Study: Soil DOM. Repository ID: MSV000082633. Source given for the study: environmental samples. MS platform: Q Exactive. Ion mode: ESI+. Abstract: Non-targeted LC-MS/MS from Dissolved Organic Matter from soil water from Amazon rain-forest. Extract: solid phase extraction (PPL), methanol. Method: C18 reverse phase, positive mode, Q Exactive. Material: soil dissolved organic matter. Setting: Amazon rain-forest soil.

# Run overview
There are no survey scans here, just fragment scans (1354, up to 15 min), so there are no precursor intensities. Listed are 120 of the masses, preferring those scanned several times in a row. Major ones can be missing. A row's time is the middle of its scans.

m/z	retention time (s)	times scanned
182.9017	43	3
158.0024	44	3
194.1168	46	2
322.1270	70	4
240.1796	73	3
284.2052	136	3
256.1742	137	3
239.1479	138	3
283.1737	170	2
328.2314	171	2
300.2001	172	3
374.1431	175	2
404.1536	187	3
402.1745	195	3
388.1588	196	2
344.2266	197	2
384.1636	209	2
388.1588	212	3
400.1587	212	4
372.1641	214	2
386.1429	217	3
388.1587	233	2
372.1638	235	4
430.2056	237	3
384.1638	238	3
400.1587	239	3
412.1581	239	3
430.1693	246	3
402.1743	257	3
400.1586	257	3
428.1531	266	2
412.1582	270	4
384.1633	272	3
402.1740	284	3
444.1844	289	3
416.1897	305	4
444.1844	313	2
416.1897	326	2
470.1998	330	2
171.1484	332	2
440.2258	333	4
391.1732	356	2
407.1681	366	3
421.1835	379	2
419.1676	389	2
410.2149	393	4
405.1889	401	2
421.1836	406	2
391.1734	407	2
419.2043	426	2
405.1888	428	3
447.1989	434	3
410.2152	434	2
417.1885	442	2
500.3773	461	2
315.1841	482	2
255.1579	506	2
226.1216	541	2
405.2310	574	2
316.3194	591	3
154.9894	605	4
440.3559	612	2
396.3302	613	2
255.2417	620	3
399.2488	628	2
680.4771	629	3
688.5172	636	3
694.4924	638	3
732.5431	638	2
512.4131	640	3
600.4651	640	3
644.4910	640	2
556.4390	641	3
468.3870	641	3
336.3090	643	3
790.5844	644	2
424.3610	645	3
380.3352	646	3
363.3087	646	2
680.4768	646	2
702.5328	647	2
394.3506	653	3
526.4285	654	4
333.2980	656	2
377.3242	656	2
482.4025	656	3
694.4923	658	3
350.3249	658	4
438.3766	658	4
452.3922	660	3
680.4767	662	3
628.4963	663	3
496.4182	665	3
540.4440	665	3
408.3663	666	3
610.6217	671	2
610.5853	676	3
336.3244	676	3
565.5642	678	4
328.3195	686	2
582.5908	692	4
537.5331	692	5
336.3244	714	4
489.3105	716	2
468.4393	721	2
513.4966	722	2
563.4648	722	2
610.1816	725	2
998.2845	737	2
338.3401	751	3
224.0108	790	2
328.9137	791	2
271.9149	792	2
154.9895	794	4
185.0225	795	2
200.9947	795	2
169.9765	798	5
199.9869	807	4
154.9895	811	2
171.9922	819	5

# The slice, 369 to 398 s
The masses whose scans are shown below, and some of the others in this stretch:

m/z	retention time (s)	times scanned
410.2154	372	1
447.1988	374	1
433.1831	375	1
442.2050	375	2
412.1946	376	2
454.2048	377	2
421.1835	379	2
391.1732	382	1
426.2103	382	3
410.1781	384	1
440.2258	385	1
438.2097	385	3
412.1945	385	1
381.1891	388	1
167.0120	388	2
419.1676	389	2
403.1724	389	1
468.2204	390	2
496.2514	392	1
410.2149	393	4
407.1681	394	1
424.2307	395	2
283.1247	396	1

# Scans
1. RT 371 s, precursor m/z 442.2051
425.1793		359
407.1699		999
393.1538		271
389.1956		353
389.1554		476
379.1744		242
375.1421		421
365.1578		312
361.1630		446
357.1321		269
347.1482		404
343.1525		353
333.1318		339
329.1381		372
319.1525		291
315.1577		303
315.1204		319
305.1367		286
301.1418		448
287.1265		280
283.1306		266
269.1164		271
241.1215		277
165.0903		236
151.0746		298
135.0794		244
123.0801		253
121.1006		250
Likely formula C21H28O9 ([M+NH4]+, ion C21H32NO9+). Confidence 0.94.
Peaks: 425.1793 C21H29O9+; 393.1538 C20H25O8+; 379.1744 C20H27O7+; 375.1421 C20H23O7+; 365.1578 C19H25O7+; 361.1630 C20H25O6+; 357.1321 C20H21O6+; 347.1482 C19H23O6+; 343.1525 C20H23O5+; 333.1318 C18H21O6+; 329.1381 C19H21O5+; 319.1525 C18H23O5+; 315.1577 C19H23O4+; 315.1204 C18H19O5+; 305.1367 C17H21O5+; 301.1418 C18H21O4+; 241.1215 C16H17O2+; 165.0903 C10H13O2+; 151.0746 C9H11O2+; 135.0794 C9H11O+; 123.0801 C8H11O+; 121.1006 C9H13+

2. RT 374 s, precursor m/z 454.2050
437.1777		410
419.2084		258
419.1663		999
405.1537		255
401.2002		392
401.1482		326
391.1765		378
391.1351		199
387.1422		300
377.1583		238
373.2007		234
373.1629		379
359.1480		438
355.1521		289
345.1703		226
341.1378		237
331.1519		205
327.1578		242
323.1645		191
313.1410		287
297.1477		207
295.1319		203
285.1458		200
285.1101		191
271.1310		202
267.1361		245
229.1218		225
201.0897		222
Likely formula C22H28O9 ([M+NH4]+, ion C22H32NO9+). Confidence 0.93.
Peaks: 437.1777 C22H29O9+; 405.1537 C21H25O8+; 387.1422 C21H23O7+; 377.1583 C20H25O7+; 373.1629 C21H25O6+; 359.1480 C20H23O6+; 355.1521 C21H23O5+; 341.1378 C20H21O5+; 331.1519 C19H23O5+; 327.1578 C20H23O4+; 313.1410 C19H21O4+; 297.1477 C19H21O3+; 295.1319 C19H19O3+; 271.1310 C17H19O3+; 229.1218 C15H17O2+; 201.0897 C13H13O2+

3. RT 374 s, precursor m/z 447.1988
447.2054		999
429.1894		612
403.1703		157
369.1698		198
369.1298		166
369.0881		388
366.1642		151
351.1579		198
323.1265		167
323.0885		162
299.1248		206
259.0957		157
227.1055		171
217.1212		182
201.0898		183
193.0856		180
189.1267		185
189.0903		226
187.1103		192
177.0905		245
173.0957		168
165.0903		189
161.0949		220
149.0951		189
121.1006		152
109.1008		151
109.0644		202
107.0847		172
Likely formula C24H30O8 ([M+H]+, ion C24H31O8+). Confidence 0.72.
Peaks: 429.1894 C24H29O7+; 351.1579 C22H23O4+; 259.0957 C15H15O4+; 227.1055 C15H15O2+; 217.1212 C14H17O2+; 201.0898 C13H13O2+; 193.0856 C11H13O3+; 189.1267 C13H17O+; 189.0903 C12H13O2+; 187.1103 C13H15O+; 177.0905 C11H13O2+; 173.0957 C12H13O+; 165.0903 C10H13O2+; 161.0949 C11H13O+; 149.0951 C10H13O+; 121.1006 C9H13+; 109.1008 C8H13+; 109.0644 C7H9O+; 107.0847 C8H11+

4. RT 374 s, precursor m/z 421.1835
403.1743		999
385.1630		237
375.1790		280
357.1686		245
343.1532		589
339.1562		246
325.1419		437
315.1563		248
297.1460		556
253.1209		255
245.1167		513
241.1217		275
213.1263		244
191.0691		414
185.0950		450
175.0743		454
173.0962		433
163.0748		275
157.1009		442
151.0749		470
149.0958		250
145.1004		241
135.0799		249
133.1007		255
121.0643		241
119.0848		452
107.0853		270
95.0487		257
Losses from the precursor: H2O to 403.1743, CH2O2 to 375.1790, CH2O2 + H2O to 357.1686, C6H12O6 to 241.1217. Low-mass fragments fit 157.1009 C12H13+, 151.0749 C9H11O2+, 149.0958 C10H13O+, 145.1004 C11H13+, 135.0799 C9H11O+, 133.1007 C10H13+, 121.0643 C8H9O+, 119.0848 C9H11+, 107.0853 C8H11+, 95.0487 C6H7O+. No confident formula. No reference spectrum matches.

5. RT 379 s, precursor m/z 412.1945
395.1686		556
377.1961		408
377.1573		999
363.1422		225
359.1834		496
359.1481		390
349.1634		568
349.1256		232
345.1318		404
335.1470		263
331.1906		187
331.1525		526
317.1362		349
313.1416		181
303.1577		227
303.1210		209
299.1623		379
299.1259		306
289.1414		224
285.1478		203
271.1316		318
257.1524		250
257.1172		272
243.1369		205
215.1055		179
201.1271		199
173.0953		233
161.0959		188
Likely formula C20H26O8 ([M+NH4]+, ion C20H30NO8+). A better scan would help confirm this. Confidence 0.92.
Peaks: 395.1686 C20H27O8+; 377.1573 C20H25O7+; 363.1422 C19H23O7+; 359.1481 C20H23O6+; 349.1634 C19H25O6+; 349.1256 C18H21O7+; 345.1318 C19H21O6+; 335.1470 C18H23O6+; 331.1525 C19H23O5+; 317.1362 C18H21O5+; 313.1416 C19H21O4+; 303.1577 C18H23O4+; 303.1210 C17H19O5+; 299.1623 C19H23O3+; 299.1259 C18H19O4+; 289.1414 C17H21O4+; 285.1478 C18H21O3+; 271.1316 C17H19O3+; 257.1524 C17H21O2+; 243.1369 C16H19O2+; 215.1055 C14H15O2+; 201.1271 C14H17O+; 173.0953 C12H13O+; 161.0959 C11H13O+

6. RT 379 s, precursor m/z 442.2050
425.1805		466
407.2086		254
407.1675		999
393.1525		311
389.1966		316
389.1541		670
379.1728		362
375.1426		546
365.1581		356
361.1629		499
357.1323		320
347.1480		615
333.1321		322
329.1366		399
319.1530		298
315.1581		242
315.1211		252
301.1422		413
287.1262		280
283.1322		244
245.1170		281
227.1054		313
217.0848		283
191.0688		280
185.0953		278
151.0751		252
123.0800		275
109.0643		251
Likely formula C21H28O9 ([M+NH4]+, ion C21H32NO9+). Confidence 0.96.
Peaks: 407.1675 C21H27O8+; 393.1525 C20H25O8+; 379.1728 C20H27O7+; 375.1426 C20H23O7+; 365.1581 C19H25O7+; 361.1629 C20H25O6+; 357.1323 C20H21O6+; 347.1480 C19H23O6+; 333.1321 C18H21O6+; 329.1366 C19H21O5+; 319.1530 C18H23O5+; 315.1581 C19H23O4+; 315.1211 C18H19O5+; 301.1422 C18H21O4+; 283.1322 C18H19O3+; 245.1170 C15H17O3+; 227.1054 C15H15O2+; 217.0848 C13H13O3+; 191.0688 C11H11O3+; 185.0953 C13H13O+; 151.0751 C9H11O2+; 123.0800 C8H11O+; 109.0643 C7H9O+

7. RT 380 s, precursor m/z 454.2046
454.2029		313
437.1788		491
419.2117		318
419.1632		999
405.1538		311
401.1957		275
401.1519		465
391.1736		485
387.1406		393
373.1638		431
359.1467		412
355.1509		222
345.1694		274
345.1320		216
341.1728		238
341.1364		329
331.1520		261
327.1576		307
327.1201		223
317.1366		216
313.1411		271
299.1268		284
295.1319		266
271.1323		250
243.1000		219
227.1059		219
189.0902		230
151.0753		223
Likely formula C22H28O9 ([M+NH4]+, ion C22H32NO9+). Confidence 0.95.
Peaks: 454.2029 C22H32NO9+ precursor; 437.1788 C22H29O9+; 405.1538 C21H25O8+; 391.1736 C21H27O7+; 373.1638 C21H25O6+; 359.1467 C20H23O6+; 345.1694 C20H25O5+; 345.1320 C19H21O6+; 341.1728 C21H25O4+; 341.1364 C20H21O5+; 331.1520 C19H23O5+; 327.1576 C20H23O4+; 317.1366 C18H21O5+; 313.1411 C19H21O4+; 295.1319 C19H19O3+; 271.1323 C17H19O3+; 243.1000 C15H15O3+; 227.1059 C15H15O2+; 189.0902 C12H13O2+; 151.0753 C9H11O2+

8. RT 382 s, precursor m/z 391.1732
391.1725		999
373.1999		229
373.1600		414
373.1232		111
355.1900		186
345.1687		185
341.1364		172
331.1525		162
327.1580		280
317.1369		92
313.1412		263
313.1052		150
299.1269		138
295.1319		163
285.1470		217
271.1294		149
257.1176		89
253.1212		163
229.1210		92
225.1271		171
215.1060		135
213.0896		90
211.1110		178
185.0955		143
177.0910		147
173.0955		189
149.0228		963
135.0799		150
Likely formula C21H26O7 ([M+H]+, ion C21H27O7+). Confidence 0.75.
Peaks: 391.1725 C21H27O7+ precursor; 345.1687 C20H25O5+; 341.1364 C20H21O5+; 331.1525 C19H23O5+; 327.1580 C20H23O4+; 317.1369 C18H21O5+; 313.1412 C19H21O4+; 313.1052 C18H17O5+; 299.1269 C18H19O4+; 295.1319 C19H19O3+; 285.1470 C18H21O3+; 253.1212 C17H17O2+; 229.1210 C15H17O2+; 225.1271 C16H17O+; 215.1060 C14H15O2+; 213.0896 C14H13O2+; 211.1110 C15H15O+; 185.0955 C13H13O+; 177.0910 C11H13O2+; 173.0955 C12H13O+; 149.0228 C8H5O3+; 135.0799 C9H11O+

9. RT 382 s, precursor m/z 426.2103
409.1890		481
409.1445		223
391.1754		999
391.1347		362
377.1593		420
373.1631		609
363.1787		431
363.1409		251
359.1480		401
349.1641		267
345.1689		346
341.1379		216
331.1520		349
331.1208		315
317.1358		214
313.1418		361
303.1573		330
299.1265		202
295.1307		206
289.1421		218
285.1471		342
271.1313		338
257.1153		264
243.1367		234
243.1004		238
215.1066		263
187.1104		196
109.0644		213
Likely formula C21H28O8 ([M+NH4]+, ion C21H32NO8+). Confidence 0.97.
Peaks: 373.1631 C21H25O6+; 363.1787 C20H27O6+; 359.1480 C20H23O6+; 349.1641 C19H25O6+; 345.1689 C20H25O5+; 341.1379 C20H21O5+; 331.1520 C19H23O5+; 313.1418 C19H21O4+; 303.1573 C18H23O4+; 299.1265 C18H19O4+; 295.1307 C19H19O3+; 289.1421 C17H21O4+; 285.1471 C18H21O3+; 243.1367 C16H19O2+; 215.1066 C14H15O2+; 187.1104 C13H15O+; 109.0644 C7H9O+

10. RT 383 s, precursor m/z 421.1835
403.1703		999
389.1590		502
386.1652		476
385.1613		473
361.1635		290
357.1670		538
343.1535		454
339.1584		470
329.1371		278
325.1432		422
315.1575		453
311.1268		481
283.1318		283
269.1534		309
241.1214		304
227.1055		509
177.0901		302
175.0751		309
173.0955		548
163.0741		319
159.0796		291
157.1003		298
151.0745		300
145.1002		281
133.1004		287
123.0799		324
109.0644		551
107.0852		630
Losses from the precursor: C2H4O2 to 361.1635, CH2O2 + H2O to 357.1670, C6H12O6 to 241.1214. Low-mass fragments fit 157.1003 C12H13+, 145.1002 C11H13+, 133.1004 C10H13+, 123.0799 C8H11O+, 109.0644 C7H9O+, 107.0852 C8H11+. No confident formula. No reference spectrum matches.

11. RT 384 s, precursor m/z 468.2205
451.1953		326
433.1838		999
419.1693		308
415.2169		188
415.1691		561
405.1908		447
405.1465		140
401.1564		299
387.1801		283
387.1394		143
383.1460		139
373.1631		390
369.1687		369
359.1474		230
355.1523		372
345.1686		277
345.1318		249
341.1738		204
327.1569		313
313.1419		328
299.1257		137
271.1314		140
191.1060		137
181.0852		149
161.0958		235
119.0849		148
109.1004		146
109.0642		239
Likely formula C23H30O9 ([M+NH4]+, ion C23H34NO9+). Confidence 0.89.
Peaks: 451.1953 C23H31O9+; 433.1838 C23H29O8+; 419.1693 C22H27O8+; 415.2169 C20H33NO8+•; 401.1564 C22H25O7+; 383.1460 C22H23O6+; 373.1631 C21H25O6+; 369.1687 C22H25O5+; 359.1474 C20H23O6+; 355.1523 C21H23O5+; 345.1686 C20H25O5+; 341.1738 C21H25O4+; 327.1569 C20H23O4+; 271.1314 C17H19O3+; 191.1060 C12H15O2+; 181.0852 C10H13O3+; 161.0958 C11H13O+; 119.0849 C9H11+; 109.1004 C8H13+; 109.0642 C7H9O+

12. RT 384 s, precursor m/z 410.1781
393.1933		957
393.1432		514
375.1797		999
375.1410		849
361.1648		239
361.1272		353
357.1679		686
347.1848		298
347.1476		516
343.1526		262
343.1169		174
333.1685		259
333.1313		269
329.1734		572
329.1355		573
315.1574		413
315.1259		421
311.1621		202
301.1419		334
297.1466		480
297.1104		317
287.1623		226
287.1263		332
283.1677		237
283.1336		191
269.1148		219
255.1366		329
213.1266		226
Likely formula C20H24O8 ([M+NH4]+, ion C20H28NO8+). Confidence 0.93.
Peaks: 375.1410 C20H23O7+; 361.1272 C19H21O7+; 347.1476 C19H23O6+; 343.1169 C19H19O6+; 333.1685 C19H25O5+; 333.1313 C18H21O6+; 315.1574 C19H23O4+; 301.1419 C18H21O4+; 297.1466 C19H21O3+; 297.1104 C18H17O4+; 287.1623 C18H23O3+; 287.1263 C17H19O4+; 283.1677 C19H23O2+; 255.1366 C17H19O2+; 213.1266 C15H17O+

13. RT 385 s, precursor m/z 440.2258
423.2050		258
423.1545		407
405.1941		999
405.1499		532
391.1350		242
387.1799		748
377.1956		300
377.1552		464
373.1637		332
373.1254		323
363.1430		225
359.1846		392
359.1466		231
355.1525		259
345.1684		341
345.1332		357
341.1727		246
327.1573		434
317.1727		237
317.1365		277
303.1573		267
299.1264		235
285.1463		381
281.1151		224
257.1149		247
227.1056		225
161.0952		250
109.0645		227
Likely formula C22H30O8 ([M+NH4]+, ion C22H34NO8+). Confidence 0.94.
Peaks: 387.1799 C22H27O6+; 377.1956 C21H29O6+; 373.1637 C21H25O6+; 363.1430 C19H23O7+; 359.1846 C21H27O5+; 359.1466 C20H23O6+; 355.1525 C21H23O5+; 345.1684 C20H25O5+; 341.1727 C21H25O4+; 327.1573 C20H23O4+; 317.1727 C19H25O4+; 303.1573 C18H23O4+; 227.1056 C15H15O2+; 161.0952 C11H13O+; 109.0645 C7H9O+

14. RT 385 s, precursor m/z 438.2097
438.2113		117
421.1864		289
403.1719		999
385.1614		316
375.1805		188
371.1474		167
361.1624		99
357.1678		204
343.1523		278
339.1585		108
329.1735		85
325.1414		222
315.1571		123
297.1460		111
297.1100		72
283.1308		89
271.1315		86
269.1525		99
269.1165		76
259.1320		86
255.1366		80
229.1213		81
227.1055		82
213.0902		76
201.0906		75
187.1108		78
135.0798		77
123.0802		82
Likely formula C22H28O8 ([M+NH4]+, ion C22H32NO8+).

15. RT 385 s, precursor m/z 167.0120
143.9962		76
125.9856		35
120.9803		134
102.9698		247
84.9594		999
Reads as inorganic or metal-containing ion. Confidence 0.80.

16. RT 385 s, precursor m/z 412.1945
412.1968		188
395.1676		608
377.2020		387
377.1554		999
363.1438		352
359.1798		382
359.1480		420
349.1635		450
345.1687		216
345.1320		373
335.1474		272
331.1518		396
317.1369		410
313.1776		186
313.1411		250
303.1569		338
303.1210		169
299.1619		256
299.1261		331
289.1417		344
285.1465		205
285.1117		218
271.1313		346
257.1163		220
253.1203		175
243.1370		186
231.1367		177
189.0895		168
Likely formula C20H26O8 ([M+NH4]+, ion C20H30NO8+). A better scan would help confirm this. Confidence 0.92.
Peaks: 412.1968 C20H30NO8+ precursor; 395.1676 C20H27O8+; 359.1480 C20H23O6+; 349.1635 C19H25O6+; 345.1320 C19H21O6+; 335.1474 C18H23O6+; 331.1518 C19H23O5+; 317.1369 C18H21O5+; 313.1411 C19H21O4+; 303.1569 C18H23O4+; 303.1210 C17H19O5+; 299.1619 C19H23O3+; 299.1261 C18H19O4+; 289.1417 C17H21O4+; 285.1465 C18H21O3+; 285.1117 C17H17O4+; 271.1313 C17H19O3+; 253.1203 C17H17O2+; 243.1370 C16H19O2+; 231.1367 C15H19O2+; 189.0895 C12H13O2+

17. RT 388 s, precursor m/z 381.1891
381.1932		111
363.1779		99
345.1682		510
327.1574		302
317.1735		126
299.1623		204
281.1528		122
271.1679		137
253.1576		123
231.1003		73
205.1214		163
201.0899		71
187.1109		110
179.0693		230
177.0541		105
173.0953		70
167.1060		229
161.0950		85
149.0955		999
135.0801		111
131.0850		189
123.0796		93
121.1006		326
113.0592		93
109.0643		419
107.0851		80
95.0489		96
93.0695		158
Likely formula C20H28O7 ([M+H]+, ion C20H29O7+). Confidence 0.84.
Peaks: 381.1932 C20H29O7+ precursor; 363.1779 C20H27O6+; 345.1682 C20H25O5+; 327.1574 C20H23O4+; 317.1735 C19H25O4+; 299.1623 C19H23O3+; 281.1528 C19H21O2+; 271.1679 C18H23O2+; 253.1576 C18H21O+; 231.1003 C14H15O3+; 205.1214 C13H17O2+; 201.0899 C13H13O2+; 187.1109 C13H15O+; 179.0693 C10H11O3+; 177.0541 C10H9O3+; 173.0953 C12H13O+; 167.1060 C10H15O2+; 161.0950 C11H13O+; 149.0955 C10H13O+; 135.0801 C9H11O+; 131.0850 C10H11+; 123.0796 C8H11O+; 121.1006 C9H13+; 113.0592 C6H9O2+; 109.0643 C7H9O+; 107.0851 C8H11+; 95.0489 C6H7O+; 93.0695 C7H9+

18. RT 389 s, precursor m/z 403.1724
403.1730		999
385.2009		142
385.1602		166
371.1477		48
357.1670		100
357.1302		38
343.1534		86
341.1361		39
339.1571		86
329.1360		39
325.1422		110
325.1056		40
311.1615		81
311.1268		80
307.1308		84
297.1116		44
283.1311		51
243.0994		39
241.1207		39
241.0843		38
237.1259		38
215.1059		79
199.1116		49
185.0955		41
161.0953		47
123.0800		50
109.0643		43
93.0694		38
Comes out with scan 17, and together they fit one molecule, C20H28O7, as [M+H]+ there and [M+Na]+ here. Without that clue: Likely formula C22H26O7 ([M+H]+, ion C22H27O7+). A better scan would help confirm this. Confidence 0.71.
Structure candidates for C22H26O7 [M+H]+, most likely first: CC(=O)OC1=CC(C)C2CC3OC(=O)CC4C(C)=C(O)C(=O)C(C2(C)C1=O)C34C: 0.06; COC1=CC(C)C2CC3OC(=O)CC4C(C=O)=C(OC)C(=O)C(C2(C)C1=O)C34C (in silico): 0.04; C=C1C(=O)C23C(=O)C(O)C4C(C)(C)C5OCC4(C(=O)C5=COC)C2CCC1C3O: 0.03; C=C(C)C1CC(=O)C2(C(=O)OC)C(OC)C(=O)C3=C(C)CC4OC(=O)C(C34)C2C1: 0.03; none of these: 0.84
Peaks: 403.1730 C22H27O7+ precursor; 371.1477 C21H23O6+; 357.1670 C21H25O5+; 343.1534 C20H23O5+; 341.1361 C20H21O5+; 339.1571 C21H23O4+; 329.1360 C19H21O5+; 325.1422 C20H21O4+; 325.1056 C19H17O5+; 311.1268 C19H19O4+; 307.1308 C20H19O3+; 297.1116 C18H17O4+; 283.1311 C18H19O3+; 241.1207 C16H17O2+; 241.0843 C15H13O3+; 237.1259 C17H17O+; 215.1059 C14H15O2+; 199.1116 C14H15O+; 185.0955 C13H13O+; 161.0953 C11H13O+; 123.0800 C8H11O+; 109.0643 C7H9O+; 93.0694 C7H9+

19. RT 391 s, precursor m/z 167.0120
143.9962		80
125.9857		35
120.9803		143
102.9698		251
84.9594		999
Reads as inorganic or metal-containing ion. Confidence 0.80.

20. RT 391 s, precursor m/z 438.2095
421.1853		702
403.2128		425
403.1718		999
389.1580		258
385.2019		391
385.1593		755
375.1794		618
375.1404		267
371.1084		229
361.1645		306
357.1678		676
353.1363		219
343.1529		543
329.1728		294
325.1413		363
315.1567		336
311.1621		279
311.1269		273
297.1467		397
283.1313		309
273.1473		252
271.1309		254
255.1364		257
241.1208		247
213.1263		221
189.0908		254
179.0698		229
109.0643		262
Likely formula C22H28O8 ([M+NH4]+, ion C22H32NO8+). Confidence 0.92.
Peaks: 421.1853 C22H29O8+; 389.1580 C21H25O7+; 375.1794 C21H27O6+; 357.1678 C21H25O5+; 353.1363 C21H21O5+; 343.1529 C20H23O5+; 329.1728 C20H25O4+; 325.1413 C20H21O4+; 315.1567 C19H23O4+; 311.1621 C20H23O3+; 311.1269 C19H19O4+; 297.1467 C19H21O3+; 273.1473 C17H21O3+; 271.1309 C17H19O3+; 255.1364 C17H19O2+; 241.1208 C16H17O2+; 213.1263 C15H17O+; 189.0908 C12H13O2+; 179.0698 C10H11O3+; 109.0643 C7H9O+

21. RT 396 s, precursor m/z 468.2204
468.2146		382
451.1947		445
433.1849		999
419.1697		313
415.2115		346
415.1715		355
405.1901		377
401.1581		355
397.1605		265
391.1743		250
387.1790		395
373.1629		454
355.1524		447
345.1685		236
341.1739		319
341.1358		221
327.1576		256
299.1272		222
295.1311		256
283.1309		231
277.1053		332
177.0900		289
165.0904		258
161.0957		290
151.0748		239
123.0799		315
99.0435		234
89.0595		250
Likely formula C23H30O9 ([M+NH4]+, ion C23H34NO9+). Confidence 0.90.
Peaks: 451.1947 C23H31O9+; 433.1849 C23H29O8+; 419.1697 C22H27O8+; 405.1901 C22H29O7+; 401.1581 C22H25O7+; 391.1743 C21H27O7+; 387.1790 C22H27O6+; 373.1629 C21H25O6+; 355.1524 C21H23O5+; 345.1685 C20H25O5+; 341.1739 C21H25O4+; 341.1358 C20H21O5+; 327.1576 C20H23O4+; 277.1053 C15H17O5+; 177.0900 C11H13O2+; 165.0904 C10H13O2+; 161.0957 C11H13O+; 151.0748 C9H11O2+; 123.0799 C8H11O+; 99.0435 C5H7O2+; 89.0595 C4H9O2+

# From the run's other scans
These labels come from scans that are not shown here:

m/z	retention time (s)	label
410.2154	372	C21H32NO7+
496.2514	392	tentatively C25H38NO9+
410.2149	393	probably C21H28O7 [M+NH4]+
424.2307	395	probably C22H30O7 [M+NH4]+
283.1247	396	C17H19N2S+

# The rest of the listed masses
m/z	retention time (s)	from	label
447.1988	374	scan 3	probably C24H30O8 [M+H]+
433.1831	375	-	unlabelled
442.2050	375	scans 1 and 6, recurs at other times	probably C21H28O9 [M+NH4]+ (perhaps background, or a peak's tail)
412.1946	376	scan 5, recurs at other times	probably C20H26O8 [M+NH4]+ (perhaps background, or a peak's tail)
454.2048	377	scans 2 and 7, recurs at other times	probably C22H28O9 [M+NH4]+ (perhaps background, or a peak's tail)
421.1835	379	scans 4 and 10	unlabelled
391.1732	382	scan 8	probably C21H26O7 [M+H]+
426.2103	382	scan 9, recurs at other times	probably C21H28O8 [M+NH4]+ (perhaps background, or a peak's tail)
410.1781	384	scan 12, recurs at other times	probably C20H24O8 [M+NH4]+ (perhaps background, or a peak's tail)
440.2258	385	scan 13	probably C22H30O8 [M+NH4]+
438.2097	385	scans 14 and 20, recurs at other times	probably C22H28O8 [M+NH4]+ (perhaps background, or a peak's tail)
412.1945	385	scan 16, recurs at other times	probably C20H26O8 [M+NH4]+ (perhaps background, or a peak's tail)
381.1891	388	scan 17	probably C20H28O7 [M+H]+
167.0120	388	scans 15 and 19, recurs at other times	probably an inorganic or metal-containing ion (perhaps background, or a peak's tail)
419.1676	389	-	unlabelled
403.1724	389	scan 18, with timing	probably C22H26O7 [M+H]+, though it may just be [M+Na]+ of the molecule that gives 381.1891 (C20H28O7)
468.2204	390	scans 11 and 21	probably C23H30O9 [M+NH4]+
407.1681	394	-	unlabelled